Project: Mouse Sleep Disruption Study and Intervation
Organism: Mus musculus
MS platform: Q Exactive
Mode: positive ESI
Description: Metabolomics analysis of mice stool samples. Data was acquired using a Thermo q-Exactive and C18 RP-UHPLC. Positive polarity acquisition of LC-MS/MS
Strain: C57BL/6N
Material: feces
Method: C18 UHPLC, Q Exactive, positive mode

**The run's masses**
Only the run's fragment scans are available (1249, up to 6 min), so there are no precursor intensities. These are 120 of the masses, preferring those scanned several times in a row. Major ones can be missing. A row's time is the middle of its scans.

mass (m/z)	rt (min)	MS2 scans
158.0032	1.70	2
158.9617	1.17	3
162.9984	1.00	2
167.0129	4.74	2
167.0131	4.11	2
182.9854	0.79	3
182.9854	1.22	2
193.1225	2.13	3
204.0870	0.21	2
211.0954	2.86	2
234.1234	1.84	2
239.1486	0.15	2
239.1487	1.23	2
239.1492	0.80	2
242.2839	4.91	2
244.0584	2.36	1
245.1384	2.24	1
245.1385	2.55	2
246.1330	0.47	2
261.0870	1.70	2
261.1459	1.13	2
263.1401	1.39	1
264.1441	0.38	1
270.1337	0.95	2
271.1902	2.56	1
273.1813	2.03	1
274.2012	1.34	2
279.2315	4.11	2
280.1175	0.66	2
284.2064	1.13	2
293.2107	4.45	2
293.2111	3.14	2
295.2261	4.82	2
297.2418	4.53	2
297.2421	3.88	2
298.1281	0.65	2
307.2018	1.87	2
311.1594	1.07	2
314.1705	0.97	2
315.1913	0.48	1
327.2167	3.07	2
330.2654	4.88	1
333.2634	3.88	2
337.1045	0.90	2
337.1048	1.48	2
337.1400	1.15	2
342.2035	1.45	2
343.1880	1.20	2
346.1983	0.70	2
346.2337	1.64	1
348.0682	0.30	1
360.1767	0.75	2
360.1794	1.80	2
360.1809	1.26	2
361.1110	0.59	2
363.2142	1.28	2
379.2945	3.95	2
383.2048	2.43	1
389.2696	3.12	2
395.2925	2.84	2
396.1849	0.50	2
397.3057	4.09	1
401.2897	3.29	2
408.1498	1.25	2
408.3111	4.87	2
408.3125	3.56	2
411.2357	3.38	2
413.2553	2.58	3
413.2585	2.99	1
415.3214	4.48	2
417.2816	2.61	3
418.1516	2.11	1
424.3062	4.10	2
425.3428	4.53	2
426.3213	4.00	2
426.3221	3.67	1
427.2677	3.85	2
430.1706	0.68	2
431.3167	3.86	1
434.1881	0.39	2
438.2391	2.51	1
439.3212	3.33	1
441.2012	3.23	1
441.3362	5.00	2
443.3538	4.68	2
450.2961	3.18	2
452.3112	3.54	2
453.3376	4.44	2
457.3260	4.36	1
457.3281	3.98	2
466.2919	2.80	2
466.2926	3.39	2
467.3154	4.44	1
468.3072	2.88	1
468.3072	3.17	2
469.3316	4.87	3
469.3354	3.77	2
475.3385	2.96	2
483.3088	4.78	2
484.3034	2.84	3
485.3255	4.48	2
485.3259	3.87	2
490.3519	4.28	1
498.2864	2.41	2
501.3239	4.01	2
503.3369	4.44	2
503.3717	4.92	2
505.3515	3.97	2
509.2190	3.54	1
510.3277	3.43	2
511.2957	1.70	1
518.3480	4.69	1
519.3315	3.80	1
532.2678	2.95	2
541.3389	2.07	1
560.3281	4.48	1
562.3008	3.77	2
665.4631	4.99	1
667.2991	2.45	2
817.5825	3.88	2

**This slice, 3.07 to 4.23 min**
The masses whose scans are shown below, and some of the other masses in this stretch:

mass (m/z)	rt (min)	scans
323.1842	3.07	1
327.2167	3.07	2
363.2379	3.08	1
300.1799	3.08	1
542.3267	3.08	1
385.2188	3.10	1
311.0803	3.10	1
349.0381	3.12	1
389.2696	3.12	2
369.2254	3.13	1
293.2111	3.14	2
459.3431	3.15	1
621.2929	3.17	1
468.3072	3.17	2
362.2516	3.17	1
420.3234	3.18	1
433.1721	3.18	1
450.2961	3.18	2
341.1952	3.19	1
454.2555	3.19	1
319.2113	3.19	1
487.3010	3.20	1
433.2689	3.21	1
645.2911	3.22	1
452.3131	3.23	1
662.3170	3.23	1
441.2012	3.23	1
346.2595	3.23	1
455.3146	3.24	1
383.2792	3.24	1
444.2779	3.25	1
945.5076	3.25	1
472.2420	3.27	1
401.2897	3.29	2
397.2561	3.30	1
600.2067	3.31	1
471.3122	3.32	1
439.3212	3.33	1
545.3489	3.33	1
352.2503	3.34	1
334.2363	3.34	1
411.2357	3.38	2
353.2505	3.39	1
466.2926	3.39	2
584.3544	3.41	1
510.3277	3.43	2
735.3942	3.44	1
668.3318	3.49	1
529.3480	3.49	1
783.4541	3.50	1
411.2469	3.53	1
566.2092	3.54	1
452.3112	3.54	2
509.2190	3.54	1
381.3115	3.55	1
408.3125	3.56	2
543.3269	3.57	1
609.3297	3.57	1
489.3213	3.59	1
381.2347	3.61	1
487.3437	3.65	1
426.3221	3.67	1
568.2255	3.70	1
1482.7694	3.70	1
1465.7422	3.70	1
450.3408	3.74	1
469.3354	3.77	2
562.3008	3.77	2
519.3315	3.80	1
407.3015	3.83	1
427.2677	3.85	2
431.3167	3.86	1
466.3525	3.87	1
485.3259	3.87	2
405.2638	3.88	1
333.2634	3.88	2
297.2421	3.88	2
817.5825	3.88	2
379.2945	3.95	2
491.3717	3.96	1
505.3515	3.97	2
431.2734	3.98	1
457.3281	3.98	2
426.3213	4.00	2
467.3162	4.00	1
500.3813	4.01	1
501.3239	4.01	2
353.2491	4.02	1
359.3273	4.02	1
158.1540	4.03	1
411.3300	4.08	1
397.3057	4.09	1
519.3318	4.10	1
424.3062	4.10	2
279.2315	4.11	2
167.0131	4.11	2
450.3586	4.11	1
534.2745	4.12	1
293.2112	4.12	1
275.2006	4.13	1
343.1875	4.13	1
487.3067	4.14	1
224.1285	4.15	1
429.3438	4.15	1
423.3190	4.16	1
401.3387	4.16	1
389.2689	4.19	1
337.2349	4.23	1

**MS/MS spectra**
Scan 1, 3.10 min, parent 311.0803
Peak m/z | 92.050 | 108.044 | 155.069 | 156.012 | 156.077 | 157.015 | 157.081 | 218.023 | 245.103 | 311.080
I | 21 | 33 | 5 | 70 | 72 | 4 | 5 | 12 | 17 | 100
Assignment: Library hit: Sulfadimethoxine; C12H14N4O4S; [M+H]+; COc1cc(NS(=O)(=O)c2ccc(N)cc2)nc(OC)n1. The spectrum does not separate it from Sulfadoxine (COc1ncnc(NS(=O)(=O)c2ccc(N)cc2)c1OC). Compound class: Benzene and substituted derivatives.
Annotated peaks: 92.050: C6H6N+; 108.044: C6H6NO+; 156.012: C6H6NO2S+; 156.077: C6H10N3O2+; 218.023: C6H8N3O4S+ loss of C6H7N; 245.103: C12H13N4O2+ loss of H2O2S; 311.080: precursor

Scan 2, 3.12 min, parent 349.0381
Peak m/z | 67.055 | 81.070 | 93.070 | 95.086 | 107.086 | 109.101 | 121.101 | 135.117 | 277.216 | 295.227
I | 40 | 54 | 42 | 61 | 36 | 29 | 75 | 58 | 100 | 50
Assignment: Elutes with scan 1, and together they fit one molecule, C12H14N4O4S, as [M+H]+ there and [M+K]+ here. From this scan alone: Small ions: 135.117 C10H15+, 109.101 C8H13+, 107.086 C8H11+, 95.086 C7H11+, 93.070 C7H9+, 81.070 C6H9+, 67.055 C5H7+.

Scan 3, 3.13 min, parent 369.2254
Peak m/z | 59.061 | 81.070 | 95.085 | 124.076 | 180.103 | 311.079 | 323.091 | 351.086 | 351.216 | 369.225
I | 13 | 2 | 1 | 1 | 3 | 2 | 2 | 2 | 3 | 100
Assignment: Losses from the precursor: H2O to 351.216. Candidate ion formulas, none certain: C16H29N6O4+, score 0.55. Top candidate: [M+H]+ of C16H28N6O4. If C16H29N6O4+: fragment formulas: 351.216 C16H27N6O3+, 180.103 C10H14NO2+, 124.076 C7H10NO+, 95.085 C7H11+, 81.070 C6H9+, 59.061 C2H7N2+.

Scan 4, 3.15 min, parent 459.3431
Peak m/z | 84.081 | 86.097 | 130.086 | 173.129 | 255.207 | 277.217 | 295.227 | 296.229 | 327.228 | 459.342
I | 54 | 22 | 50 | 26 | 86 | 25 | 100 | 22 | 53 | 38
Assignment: C24H47N2O6+; most likely C24H46N2O6 as [M+H]+. No structure assigned. Likely class: Carboxylic acids and derivatives.
Annotated peaks: 84.081: C5H10N+; 86.097: C5H12N+; 130.086: C6H12NO2+; 173.129: C8H17N2O2+; 255.207: C14H27N2O2+; 295.227: C18H31O3+; 327.228: C17H31N2O4+; 459.342: precursor

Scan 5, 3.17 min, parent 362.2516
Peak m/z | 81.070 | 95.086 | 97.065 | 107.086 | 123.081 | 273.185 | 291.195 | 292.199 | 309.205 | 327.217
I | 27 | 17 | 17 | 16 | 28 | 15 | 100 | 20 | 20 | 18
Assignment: C18H36NO6+; most likely C18H32O6 as [M+NH4]+. No structure assigned.
Annotated peaks: 81.070: C6H9+; 95.086: C7H11+; 97.065: C6H9O+; 107.086: C8H11+; 123.081: C8H11O+; 273.185: C18H25O2+; 291.195: C18H27O3+; 309.205: C18H29O4+ loss of 2 H2O + NH3; 327.217: C18H31O5+ loss of H2O + NH3
Candidates for C18H32O6 [M+NH4]+, with the chance of each: delta14-10-PhytoF, CCC(O)C=CC1OC(C(O)CCCCCCCC(=O)O)CC1O 0.13; delta14-9-PhytoF, CCC(O)C=CC(O)C1CC(O)C(CCCCCCCC(=O)O)O1 0.09; delta10-13-PhytoF, CCC1OC(C(O)C=CC(O)CCCCCCCC(=O)O)CC1O 0.04; FA 18:2+4O, CCC(O)C1CC(O)C(C=CC(O)CCCCCCCC(=O)O)O1 0.04; something else 0.70

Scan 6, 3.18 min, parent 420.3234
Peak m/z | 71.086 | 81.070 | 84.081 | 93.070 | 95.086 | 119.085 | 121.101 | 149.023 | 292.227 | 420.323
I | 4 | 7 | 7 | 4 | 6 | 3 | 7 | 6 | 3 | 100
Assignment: Small ions: 119.085 C9H11+, 95.086 C7H11+, 93.070 C7H9+, 84.081 C5H10N+, 81.070 C6H9+, 71.086 C5H11+. Possible markers: 84.081 (lysine or pipecolate immonium). Candidate ion formulas, none certain: C24H42N3O3+, score 0.21.

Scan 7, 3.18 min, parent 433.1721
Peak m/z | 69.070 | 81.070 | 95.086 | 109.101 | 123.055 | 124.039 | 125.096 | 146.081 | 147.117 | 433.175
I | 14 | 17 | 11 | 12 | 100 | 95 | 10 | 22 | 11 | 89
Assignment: [M+Na]+ of C23H26N2O5; best candidate, uncertain: COc1cc(C=CC(=O)NCCCCNC(=O)C=Cc2ccc(O)cc2)ccc1O. This ion alone may not settle the call.
Annotated peaks: 69.070: C5H9+; 81.070: C6H9+; 95.086: C7H11+; 109.101: C8H13+; 123.055: C6H7N2O+; 124.039: C6H6NO2+; 125.096: C8H13O+; 146.081: C6H12NO3+; 147.117: C11H15+; 433.175: precursor

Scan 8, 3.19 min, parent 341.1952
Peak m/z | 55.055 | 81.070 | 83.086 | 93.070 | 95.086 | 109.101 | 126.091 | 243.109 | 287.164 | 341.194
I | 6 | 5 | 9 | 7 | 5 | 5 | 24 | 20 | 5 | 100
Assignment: C16H30NaO6+; most likely C16H30O6 as [M+Na]+. No structure assigned. This ion alone may not settle the call.
Annotated peaks: 55.055: C4H7+; 81.070: C6H9+; 83.086: C6H11+; 93.070: C7H9+; 95.086: C7H11+; 109.101: C8H13+; 341.194: precursor

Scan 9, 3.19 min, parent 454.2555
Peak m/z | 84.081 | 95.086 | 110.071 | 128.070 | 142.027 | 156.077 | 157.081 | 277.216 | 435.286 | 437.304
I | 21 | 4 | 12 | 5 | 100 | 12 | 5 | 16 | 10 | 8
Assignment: Small ions: 84.081 C5H10N+. Possible markers: 84.081 (lysine or pipecolate immonium). Candidate ion formulas, none certain: C22H36N3O7+, score 0.10.

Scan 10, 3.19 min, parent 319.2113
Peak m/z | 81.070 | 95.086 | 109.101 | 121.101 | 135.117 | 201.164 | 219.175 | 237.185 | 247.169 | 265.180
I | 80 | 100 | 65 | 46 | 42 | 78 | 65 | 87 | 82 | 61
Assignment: Comes out with scan 8, and together they fit one molecule, C16H30O6, as [M+Na]+ there and [M+H]+ here. That would make the ion C16H31O6+.
Annotated peaks: 81.070: C6H9+; 95.086: C7H11+; 109.101: C8H13+; 135.117: C10H15+; 201.164: C15H21+; 219.175: C15H23O+; 237.185: C15H25O2+; 247.169: C16H23O2+; 265.180: C16H25O3+ loss of 3 H2O
Candidates for C16H30O6 [M+H]+, with the chance of each: 7,8-dihydroxyhexadecanedioic acid, O=C(O)CCCCCCCC(O)C(O)CCCCCC(=O)O 0.23; something else 0.77

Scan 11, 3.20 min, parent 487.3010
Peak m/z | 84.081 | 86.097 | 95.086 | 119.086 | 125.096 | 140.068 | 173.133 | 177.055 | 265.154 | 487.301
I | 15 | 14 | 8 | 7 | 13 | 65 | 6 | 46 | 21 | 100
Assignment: Small ions: 173.133 C13H17+, 119.086 C9H11+, 95.086 C7H11+, 86.097 C5H12N+, 84.081 C5H10N+. Possible markers: 86.097 (leucine or isoleucine immonium), 84.081 (lysine or pipecolate immonium).

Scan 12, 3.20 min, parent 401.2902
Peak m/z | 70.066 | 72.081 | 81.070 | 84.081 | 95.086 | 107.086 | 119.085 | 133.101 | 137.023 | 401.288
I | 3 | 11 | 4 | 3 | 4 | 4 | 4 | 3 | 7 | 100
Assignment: Small ions: 133.101 C10H13+, 119.085 C9H11+, 107.086 C8H11+, 95.086 C7H11+, 84.081 C5H10N+, 81.070 C6H9+, 72.081 C4H10N+, 70.066 C4H8N+. Possible markers: 84.081 (lysine or pipecolate immonium), 70.066 (proline immonium).

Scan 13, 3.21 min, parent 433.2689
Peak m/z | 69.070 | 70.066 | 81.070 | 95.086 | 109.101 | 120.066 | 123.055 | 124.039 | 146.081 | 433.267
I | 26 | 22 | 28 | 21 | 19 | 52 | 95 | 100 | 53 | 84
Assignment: Small ions: 146.081 C6H12NO3+, 120.066 C4H10NO3+, 109.101 C8H13+, 95.086 C7H11+, 81.070 C6H9+, 70.066 C4H8N+, 69.070 C5H9+. Possible markers: 70.066 (proline immonium). Candidate ion formulas, none certain: C24H37N2O5+, score 0.17.

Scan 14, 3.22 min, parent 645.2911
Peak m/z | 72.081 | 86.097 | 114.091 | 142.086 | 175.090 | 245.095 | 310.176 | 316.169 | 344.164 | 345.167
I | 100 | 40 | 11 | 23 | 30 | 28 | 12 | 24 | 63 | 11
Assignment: Small ions: 86.097 C5H12N+, 72.081 C4H10N+. Possible markers: 86.097 (leucine or isoleucine immonium).

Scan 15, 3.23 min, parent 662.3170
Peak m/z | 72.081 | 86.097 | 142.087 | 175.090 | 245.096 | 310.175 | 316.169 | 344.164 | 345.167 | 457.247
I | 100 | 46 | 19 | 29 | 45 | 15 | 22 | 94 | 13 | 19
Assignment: Tentative composition C35H44N5O8+. This ion alone may not settle the call.
Annotated peaks: 72.081: C4H10N+; 86.097: C5H12N+; 142.087: C7H12NO2+; 245.096: C18H13O+; 310.175: C15H24N3O4+; 316.169: C22H22NO+; 344.164: C23H22NO2+

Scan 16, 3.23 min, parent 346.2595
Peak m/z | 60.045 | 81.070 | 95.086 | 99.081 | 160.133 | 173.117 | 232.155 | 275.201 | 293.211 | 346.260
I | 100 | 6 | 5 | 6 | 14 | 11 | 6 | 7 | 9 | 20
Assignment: Tentative composition C18H36NO5+. This scan alone may not settle the call.
Annotated peaks: 60.045: C2H6NO+; 81.070: C6H9+; 95.086: C7H11+; 99.081: C6H11O+; 160.133: C8H18NO2+; 173.117: C9H17O3+; 232.155: C11H22NO4+; 275.201: C18H27O2+; 293.211: C18H29O3+ loss of 2 H2O + NH3; 346.260: precursor

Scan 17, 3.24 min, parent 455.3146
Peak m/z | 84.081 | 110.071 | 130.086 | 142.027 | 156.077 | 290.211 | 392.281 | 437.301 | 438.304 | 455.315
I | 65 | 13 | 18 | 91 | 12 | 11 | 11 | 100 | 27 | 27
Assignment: Small ions: 84.081 C5H10N+. Possible markers: 84.081 (lysine or pipecolate immonium).

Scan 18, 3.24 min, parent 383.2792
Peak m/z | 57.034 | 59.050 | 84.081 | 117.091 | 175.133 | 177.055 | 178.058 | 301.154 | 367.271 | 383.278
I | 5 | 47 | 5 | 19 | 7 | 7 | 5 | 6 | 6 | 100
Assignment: Small ions: 84.081 C5H10N+, 59.050 C3H7O+, 57.034 C3H5O+.

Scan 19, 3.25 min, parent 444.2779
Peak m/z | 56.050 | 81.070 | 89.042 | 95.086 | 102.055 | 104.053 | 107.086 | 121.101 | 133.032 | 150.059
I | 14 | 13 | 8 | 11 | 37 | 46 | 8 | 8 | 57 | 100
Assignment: Candidate ion formulas, none certain: C23H42NO5S+, score 0.81. If C23H42NO5S+: fragments: 150.059 C5H12NO2S+, 133.032 C5H9O2S+, 107.086 C8H11+, 104.053 C4H10NS+, 102.055 C4H8NO2+, 95.086 C7H11+, 89.042 C4H9S+, 81.070 C6H9+, 56.050 C3H6N+.

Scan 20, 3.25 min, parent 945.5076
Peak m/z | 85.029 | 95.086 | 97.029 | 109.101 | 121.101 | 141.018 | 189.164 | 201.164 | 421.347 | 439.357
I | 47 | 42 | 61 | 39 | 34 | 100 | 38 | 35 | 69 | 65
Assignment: C47H77O19+; most likely C47H76O19 as [M+H]+. No structure assigned.
Annotated peaks: 85.029: C4H5O2+; 95.086: C7H11+; 97.029: C5H5O2+; 109.101: C8H13+; 141.018: C6H5O4+; 189.164: C14H21+; 201.164: C15H21+; 421.347: C30H45O+; 439.357: C30H47O2+
Candidates for C47H76O19 [M+H]+, with the chance of each: Kudzusaponin SA2, CC1(C)CC2C3=CCC4C5(C)CCC(OC6OC(C(=O)O)C(O)C(O)C6OC6OC(CO)C(O)C(O)C6O)C(C)(CO)C5CCC4(C)C3(C)CCC2(C)C(OC2OCC(O)C(O)C2O)C1O 0.15; something else 0.85

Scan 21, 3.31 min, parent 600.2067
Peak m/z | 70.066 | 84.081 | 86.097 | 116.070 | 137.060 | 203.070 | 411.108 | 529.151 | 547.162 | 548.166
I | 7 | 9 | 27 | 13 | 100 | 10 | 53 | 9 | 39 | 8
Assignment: Composition C30H34NO12+; not identified further.
Annotated peaks: 137.060: C8H9O2+; 203.070: C12H11O3+; 411.108: C22H19O8+; 529.151: C30H25O9+; 547.162: C30H27O10+ loss of 2 H2O + NH3

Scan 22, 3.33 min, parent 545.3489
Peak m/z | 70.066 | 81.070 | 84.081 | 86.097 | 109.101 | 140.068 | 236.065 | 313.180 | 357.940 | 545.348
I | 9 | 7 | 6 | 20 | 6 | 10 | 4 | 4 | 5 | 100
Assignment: Small ions: 109.101 C8H13+, 86.097 C5H12N+, 84.081 C5H10N+, 81.070 C6H9+, 70.066 C4H8N+. Possible markers: 86.097 (leucine or isoleucine immonium), 84.081 (lysine or pipecolate immonium), 70.066 (proline immonium).

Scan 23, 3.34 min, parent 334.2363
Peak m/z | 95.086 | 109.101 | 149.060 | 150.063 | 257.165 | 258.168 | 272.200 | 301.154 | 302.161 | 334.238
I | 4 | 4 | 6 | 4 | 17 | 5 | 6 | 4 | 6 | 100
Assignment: Tentative composition C20H32NO3+.
Annotated peaks: 95.086: C7H11+; 109.101: C8H13+; 149.060: C9H9O2+; 272.200: C18H26NO+ loss of C2H6O2; 334.238: precursor

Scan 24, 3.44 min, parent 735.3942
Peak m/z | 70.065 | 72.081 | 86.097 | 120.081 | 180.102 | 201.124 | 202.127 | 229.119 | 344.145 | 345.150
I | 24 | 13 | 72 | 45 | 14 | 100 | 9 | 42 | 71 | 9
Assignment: C35H55N6O11+; most likely C35H54N6O11 as [M+H]+. No structure assigned. Likely class: Polypeptides.
Annotated peaks: 70.065: C4H8N+; 72.081: C4H10N+; 86.097: C5H12N+; 120.081: C8H10N+; 180.102: C10H14NO2+; 201.124: C9H17N2O3+

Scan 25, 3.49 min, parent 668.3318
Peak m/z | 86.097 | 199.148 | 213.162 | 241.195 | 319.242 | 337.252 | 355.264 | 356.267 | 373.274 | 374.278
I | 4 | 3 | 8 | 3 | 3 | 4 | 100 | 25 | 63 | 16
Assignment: C30H54NO13S+; most likely C30H50O13S as [M+NH4]+. No structure assigned. Likely class: Steroids and steroid derivatives.
Annotated peaks: 337.252: C24H33O+; 355.264: C24H35O2+; 373.274: C24H37O3+

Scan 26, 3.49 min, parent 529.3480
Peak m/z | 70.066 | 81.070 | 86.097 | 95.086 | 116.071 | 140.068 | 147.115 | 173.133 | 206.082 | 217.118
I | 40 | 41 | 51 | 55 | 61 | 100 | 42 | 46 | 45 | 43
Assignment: Small ions: 173.133 C13H17+, 116.071 C5H10NO2+, 95.086 C7H11+, 86.097 C5H12N+, 81.070 C6H9+, 70.066 C4H8N+. Possible markers: 86.097 (leucine or isoleucine immonium), 70.066 (proline immonium).

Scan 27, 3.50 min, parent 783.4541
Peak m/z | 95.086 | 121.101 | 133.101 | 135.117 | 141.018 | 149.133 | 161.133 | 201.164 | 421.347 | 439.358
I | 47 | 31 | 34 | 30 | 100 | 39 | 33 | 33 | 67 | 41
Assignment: C41H67O14+; most likely C41H66O14 as [M+H]+. No structure assigned. Likely class: Prenol lipids.
Annotated peaks: 95.086: C7H11+; 133.101: C10H13+; 135.117: C10H15+; 141.018: C6H5O4+; 149.133: C11H17+; 161.133: C12H17+; 201.164: C15H21+; 421.347: C30H45O+; 439.358: C30H47O2+

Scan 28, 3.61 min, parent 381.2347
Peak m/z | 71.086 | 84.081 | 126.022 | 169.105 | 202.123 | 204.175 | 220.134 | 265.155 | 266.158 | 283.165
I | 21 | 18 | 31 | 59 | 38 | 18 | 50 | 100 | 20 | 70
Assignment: Small ions: 84.081 C5H10N+, 71.086 C5H11+. Possible markers: 84.081 (lysine or pipecolate immonium).

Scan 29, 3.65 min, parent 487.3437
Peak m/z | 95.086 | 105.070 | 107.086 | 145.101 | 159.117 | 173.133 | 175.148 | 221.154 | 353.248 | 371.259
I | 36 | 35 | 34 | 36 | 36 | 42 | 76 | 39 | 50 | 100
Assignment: C30H47O5+; most likely C30H46O5 as [M+H]+. No structure assigned.
Annotated peaks: 95.086: C7H11+; 105.070: C8H9+; 107.086: C8H11+; 145.101: C11H13+; 159.117: C12H15+; 173.133: C13H17+; 175.148: C13H19+; 221.154: C14H21O2+; 353.248: C24H33O2+; 371.259: C24H35O3+

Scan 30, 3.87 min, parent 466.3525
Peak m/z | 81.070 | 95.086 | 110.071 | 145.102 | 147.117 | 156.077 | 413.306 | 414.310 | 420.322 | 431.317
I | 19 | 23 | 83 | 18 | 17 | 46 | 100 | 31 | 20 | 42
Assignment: Losses from the precursor: H2O + NH3 to 431.317. Small ions: 147.117 C11H15+, 145.102 C11H13+, 95.086 C7H11+, 81.070 C6H9+.

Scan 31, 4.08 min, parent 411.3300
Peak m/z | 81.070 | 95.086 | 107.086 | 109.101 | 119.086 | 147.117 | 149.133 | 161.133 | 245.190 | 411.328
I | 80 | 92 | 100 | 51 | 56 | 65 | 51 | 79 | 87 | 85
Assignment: Small ions: 161.133 C12H17+, 149.133 C11H17+, 147.117 C11H15+, 119.086 C9H11+, 109.101 C8H13+, 107.086 C8H11+, 95.086 C7H11+, 81.070 C6H9+.

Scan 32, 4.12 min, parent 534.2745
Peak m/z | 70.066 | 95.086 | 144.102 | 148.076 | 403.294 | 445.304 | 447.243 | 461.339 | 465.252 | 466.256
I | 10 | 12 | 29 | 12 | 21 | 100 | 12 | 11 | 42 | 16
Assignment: Small ions: 95.086 C7H11+, 70.066 C4H8N+. Candidate ion formulas, none certain: C25H44NO9S+, score 0.09.

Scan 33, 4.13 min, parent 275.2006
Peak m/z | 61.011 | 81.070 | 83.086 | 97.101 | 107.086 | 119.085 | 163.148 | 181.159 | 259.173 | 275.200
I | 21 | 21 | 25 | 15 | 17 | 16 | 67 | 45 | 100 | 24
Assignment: Composition C18H27O2+; not identified further.
Annotated peaks: 81.070: C6H9+; 83.086: C6H11+; 97.101: C7H13+; 107.086: C8H11+; 119.085: C9H11+; 163.148: C12H19+; 181.159: C12H21O+ loss of C6H6O; 275.200: precursor

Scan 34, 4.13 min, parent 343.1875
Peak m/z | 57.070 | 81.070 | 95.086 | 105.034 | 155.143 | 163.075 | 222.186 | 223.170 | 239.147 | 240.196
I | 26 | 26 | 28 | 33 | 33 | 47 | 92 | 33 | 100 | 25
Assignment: Tentative composition C14H32O7P+. This spectrum alone may not be enough to confirm it.

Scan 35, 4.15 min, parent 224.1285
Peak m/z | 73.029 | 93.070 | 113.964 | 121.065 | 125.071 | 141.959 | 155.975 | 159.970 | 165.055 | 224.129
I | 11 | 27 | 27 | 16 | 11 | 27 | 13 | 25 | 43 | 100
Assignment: Tentative composition C12H18NO3+.

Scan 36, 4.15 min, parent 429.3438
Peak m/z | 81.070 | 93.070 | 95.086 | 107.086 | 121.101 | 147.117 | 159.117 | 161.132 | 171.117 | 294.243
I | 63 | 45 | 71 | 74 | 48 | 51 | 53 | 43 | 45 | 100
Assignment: Small ions: 171.117 C13H15+, 161.132 C12H17+, 159.117 C12H15+, 147.117 C11H15+, 107.086 C8H11+, 95.086 C7H11+, 93.070 C7H9+, 81.070 C6H9+. Candidate ion formulas, none certain: C22H45N4O4+, score 0.27.

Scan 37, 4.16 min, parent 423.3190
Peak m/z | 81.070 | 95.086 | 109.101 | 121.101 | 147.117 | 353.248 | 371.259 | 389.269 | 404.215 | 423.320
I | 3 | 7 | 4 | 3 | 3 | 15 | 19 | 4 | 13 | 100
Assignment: Composition C22H44N2NaO4+; not identified further. This ion alone may not settle the call.

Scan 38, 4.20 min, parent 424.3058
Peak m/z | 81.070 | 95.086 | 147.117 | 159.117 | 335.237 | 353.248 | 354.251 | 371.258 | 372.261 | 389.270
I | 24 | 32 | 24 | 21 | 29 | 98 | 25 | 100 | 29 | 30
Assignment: Likely CC(CCC(=O)O)C1CCC2C3C(=O)C(O)C4CC(O)CCC4(C)C3CCC12C or a close isomer (C24H38O5, [M+NH4]+). Likely class: Steroids and steroid derivatives.
Annotated peaks: 81.070: C6H9+; 95.086: C7H11+; 147.117: C11H15+; 159.117: C12H15+; 335.237: C24H31O+; 353.248: C24H33O2+; 371.258: C24H35O3+ loss of 2 H2O + NH3; 389.270: C24H37O4+ loss of H2O + NH3
Candidates for C24H38O5 [M+NH4]+, with the chance of each: CC(CCC(=O)O)C1CCC2C3C(=O)C(O)C4CC(O)CCC4(C)C3CCC12C 0.14; something else 0.86

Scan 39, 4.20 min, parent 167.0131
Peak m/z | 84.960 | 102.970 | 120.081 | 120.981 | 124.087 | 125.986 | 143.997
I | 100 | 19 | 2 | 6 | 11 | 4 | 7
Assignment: Likely calcium adduct ion: CaC5H7N2O2+.

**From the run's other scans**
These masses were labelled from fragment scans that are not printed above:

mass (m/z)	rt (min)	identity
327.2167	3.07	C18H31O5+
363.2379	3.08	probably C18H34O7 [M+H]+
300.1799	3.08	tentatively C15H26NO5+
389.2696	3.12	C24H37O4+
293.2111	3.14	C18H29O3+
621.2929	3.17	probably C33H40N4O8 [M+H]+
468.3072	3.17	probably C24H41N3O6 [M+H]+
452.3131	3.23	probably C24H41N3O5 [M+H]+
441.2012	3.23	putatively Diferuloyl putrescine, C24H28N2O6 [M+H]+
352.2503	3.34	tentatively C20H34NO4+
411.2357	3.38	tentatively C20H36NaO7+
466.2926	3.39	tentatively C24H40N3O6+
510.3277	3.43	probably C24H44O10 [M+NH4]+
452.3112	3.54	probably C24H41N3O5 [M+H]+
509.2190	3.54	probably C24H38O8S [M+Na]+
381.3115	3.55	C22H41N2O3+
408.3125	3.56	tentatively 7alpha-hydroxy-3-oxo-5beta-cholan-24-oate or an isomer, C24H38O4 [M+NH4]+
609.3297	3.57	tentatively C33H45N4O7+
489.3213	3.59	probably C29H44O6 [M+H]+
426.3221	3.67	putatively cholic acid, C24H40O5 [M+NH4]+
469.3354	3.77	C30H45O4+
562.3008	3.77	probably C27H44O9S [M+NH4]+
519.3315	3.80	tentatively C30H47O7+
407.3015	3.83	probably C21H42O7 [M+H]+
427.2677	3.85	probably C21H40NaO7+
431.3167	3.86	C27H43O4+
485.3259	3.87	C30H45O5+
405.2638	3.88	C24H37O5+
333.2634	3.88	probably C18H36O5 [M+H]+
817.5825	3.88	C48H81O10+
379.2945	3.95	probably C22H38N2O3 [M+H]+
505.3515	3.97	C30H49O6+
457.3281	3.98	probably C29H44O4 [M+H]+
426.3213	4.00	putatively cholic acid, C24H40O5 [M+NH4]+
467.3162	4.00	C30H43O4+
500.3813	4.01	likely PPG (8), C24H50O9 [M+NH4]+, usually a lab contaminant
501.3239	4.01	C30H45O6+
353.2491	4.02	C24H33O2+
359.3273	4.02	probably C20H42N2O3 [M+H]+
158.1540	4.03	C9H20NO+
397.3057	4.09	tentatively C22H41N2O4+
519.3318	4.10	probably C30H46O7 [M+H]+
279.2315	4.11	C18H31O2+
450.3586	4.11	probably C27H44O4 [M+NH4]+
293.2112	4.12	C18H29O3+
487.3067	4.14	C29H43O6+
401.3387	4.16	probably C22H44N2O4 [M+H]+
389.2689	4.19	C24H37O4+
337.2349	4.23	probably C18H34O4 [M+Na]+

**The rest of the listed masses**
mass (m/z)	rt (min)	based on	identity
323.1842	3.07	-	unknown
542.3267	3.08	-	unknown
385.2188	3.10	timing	probably [M+Na]+ of the molecule that gives 363.2379 (C18H34O7)
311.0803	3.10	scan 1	putatively Sulfadimethoxine or an isomer, C12H14N4O4S [M+H]+, often an added standard
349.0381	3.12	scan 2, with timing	probably [M+K]+ of the molecule that gives 311.0803 (putatively Sulfadimethoxine or an isomer), often an added standard
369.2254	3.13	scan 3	unknown
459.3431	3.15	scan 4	probably C24H46N2O6 [M+H]+
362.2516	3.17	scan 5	probably C18H32O6 [M+NH4]+
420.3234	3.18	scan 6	unknown
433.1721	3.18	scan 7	tentatively COc1cc(C=CC(=O)NCCCCNC(=O)C=Cc2ccc(O)cc2)ccc1O, C23H26N2O5 [M+Na]+
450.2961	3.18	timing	probably [M+H-H2O]+ of the molecule that gives 468.3072 (C24H41N3O6)
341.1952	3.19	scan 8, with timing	probably [M+Na]+ of the molecule that gives 319.2113 (C16H30O6)
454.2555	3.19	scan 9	unknown
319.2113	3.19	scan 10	probably C16H30O6 [M+H]+
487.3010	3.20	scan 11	unknown
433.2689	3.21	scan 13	unknown
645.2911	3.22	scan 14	unknown
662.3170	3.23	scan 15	tentatively C35H44N5O8+
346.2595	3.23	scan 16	tentatively C18H36NO5+
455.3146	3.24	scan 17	unknown
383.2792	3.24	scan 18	unknown
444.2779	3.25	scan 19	unknown
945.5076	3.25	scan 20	probably C47H76O19 [M+H]+
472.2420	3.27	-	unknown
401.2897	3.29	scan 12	unknown
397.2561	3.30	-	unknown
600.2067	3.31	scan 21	C30H34NO12+
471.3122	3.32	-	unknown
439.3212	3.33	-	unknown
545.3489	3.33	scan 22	unknown
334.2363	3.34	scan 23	tentatively C20H32NO3+
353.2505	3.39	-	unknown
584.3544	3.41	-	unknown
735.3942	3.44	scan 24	probably C35H54N6O11 [M+H]+
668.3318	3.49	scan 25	probably C30H50O13S [M+NH4]+
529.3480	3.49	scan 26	unknown
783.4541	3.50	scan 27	probably C41H66O14 [M+H]+
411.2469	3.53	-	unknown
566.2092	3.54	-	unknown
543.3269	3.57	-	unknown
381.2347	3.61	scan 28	unknown
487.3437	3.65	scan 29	probably C30H46O5 [M+H]+
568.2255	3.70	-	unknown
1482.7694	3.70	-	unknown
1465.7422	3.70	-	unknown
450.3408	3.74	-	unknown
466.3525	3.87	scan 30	unknown
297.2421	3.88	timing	probably [M+H-2H2O]+ of the molecule that gives 333.2634 (C18H36O5)
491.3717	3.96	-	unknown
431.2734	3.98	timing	probably [M+Na]+ of the molecule that gives 426.3213 (putatively cholic acid)
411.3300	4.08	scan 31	unknown
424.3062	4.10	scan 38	likely CC(CCC(=O)O)C1CCC2C3C(=O)C(O)C4CC(O)CCC4(C)C3CCC12C or an isomer, C24H38O5 [M+NH4]+
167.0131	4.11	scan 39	probably a calcium adduct ion
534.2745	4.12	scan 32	unknown
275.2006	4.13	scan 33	C18H27O2+
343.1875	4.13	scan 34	tentatively C14H32O7P+
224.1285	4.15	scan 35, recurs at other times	tentatively C12H18NO3+ (perhaps background, or a peak's tail)
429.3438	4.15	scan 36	unknown
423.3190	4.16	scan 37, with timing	probably [M+Na]+ of the molecule that gives 401.3387 (C22H44N2O4)

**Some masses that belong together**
- At 3.08 min, 2 masses probably come from one molecule, C18H34O7: 363.2379 [M+H]+ and 385.2188 [M+Na]+.
- At 3.10 min, 2 masses probably come from one molecule, putatively Sulfadimethoxine or an isomer (C12H14N4O4S), often an added standard: 311.0803 [M+H]+ and 349.0381 [M+K]+.
- At 3.17 min, 2 masses probably come from one molecule, C24H41N3O6: 468.3072 [M+H]+ and 450.2961 [M+H-H2O]+.
- At 3.19 min, 2 masses probably come from one molecule, C16H30O6: 319.2113 [M+H]+ and 341.1952 [M+Na]+.
- At 3.88 min, 2 masses probably come from one molecule, C18H36O5: 333.2634 [M+H]+ and 297.2421 [M+H-2H2O]+.
- At 4.00 min, 2 masses probably come from one molecule, putatively cholic acid (C24H40O5): 426.3213 [M+NH4]+ and 431.2734 [M+Na]+.
- At 4.16 min, 2 masses probably come from one molecule, C22H44N2O4: 401.3387 [M+H]+ and 423.3190 [M+Na]+.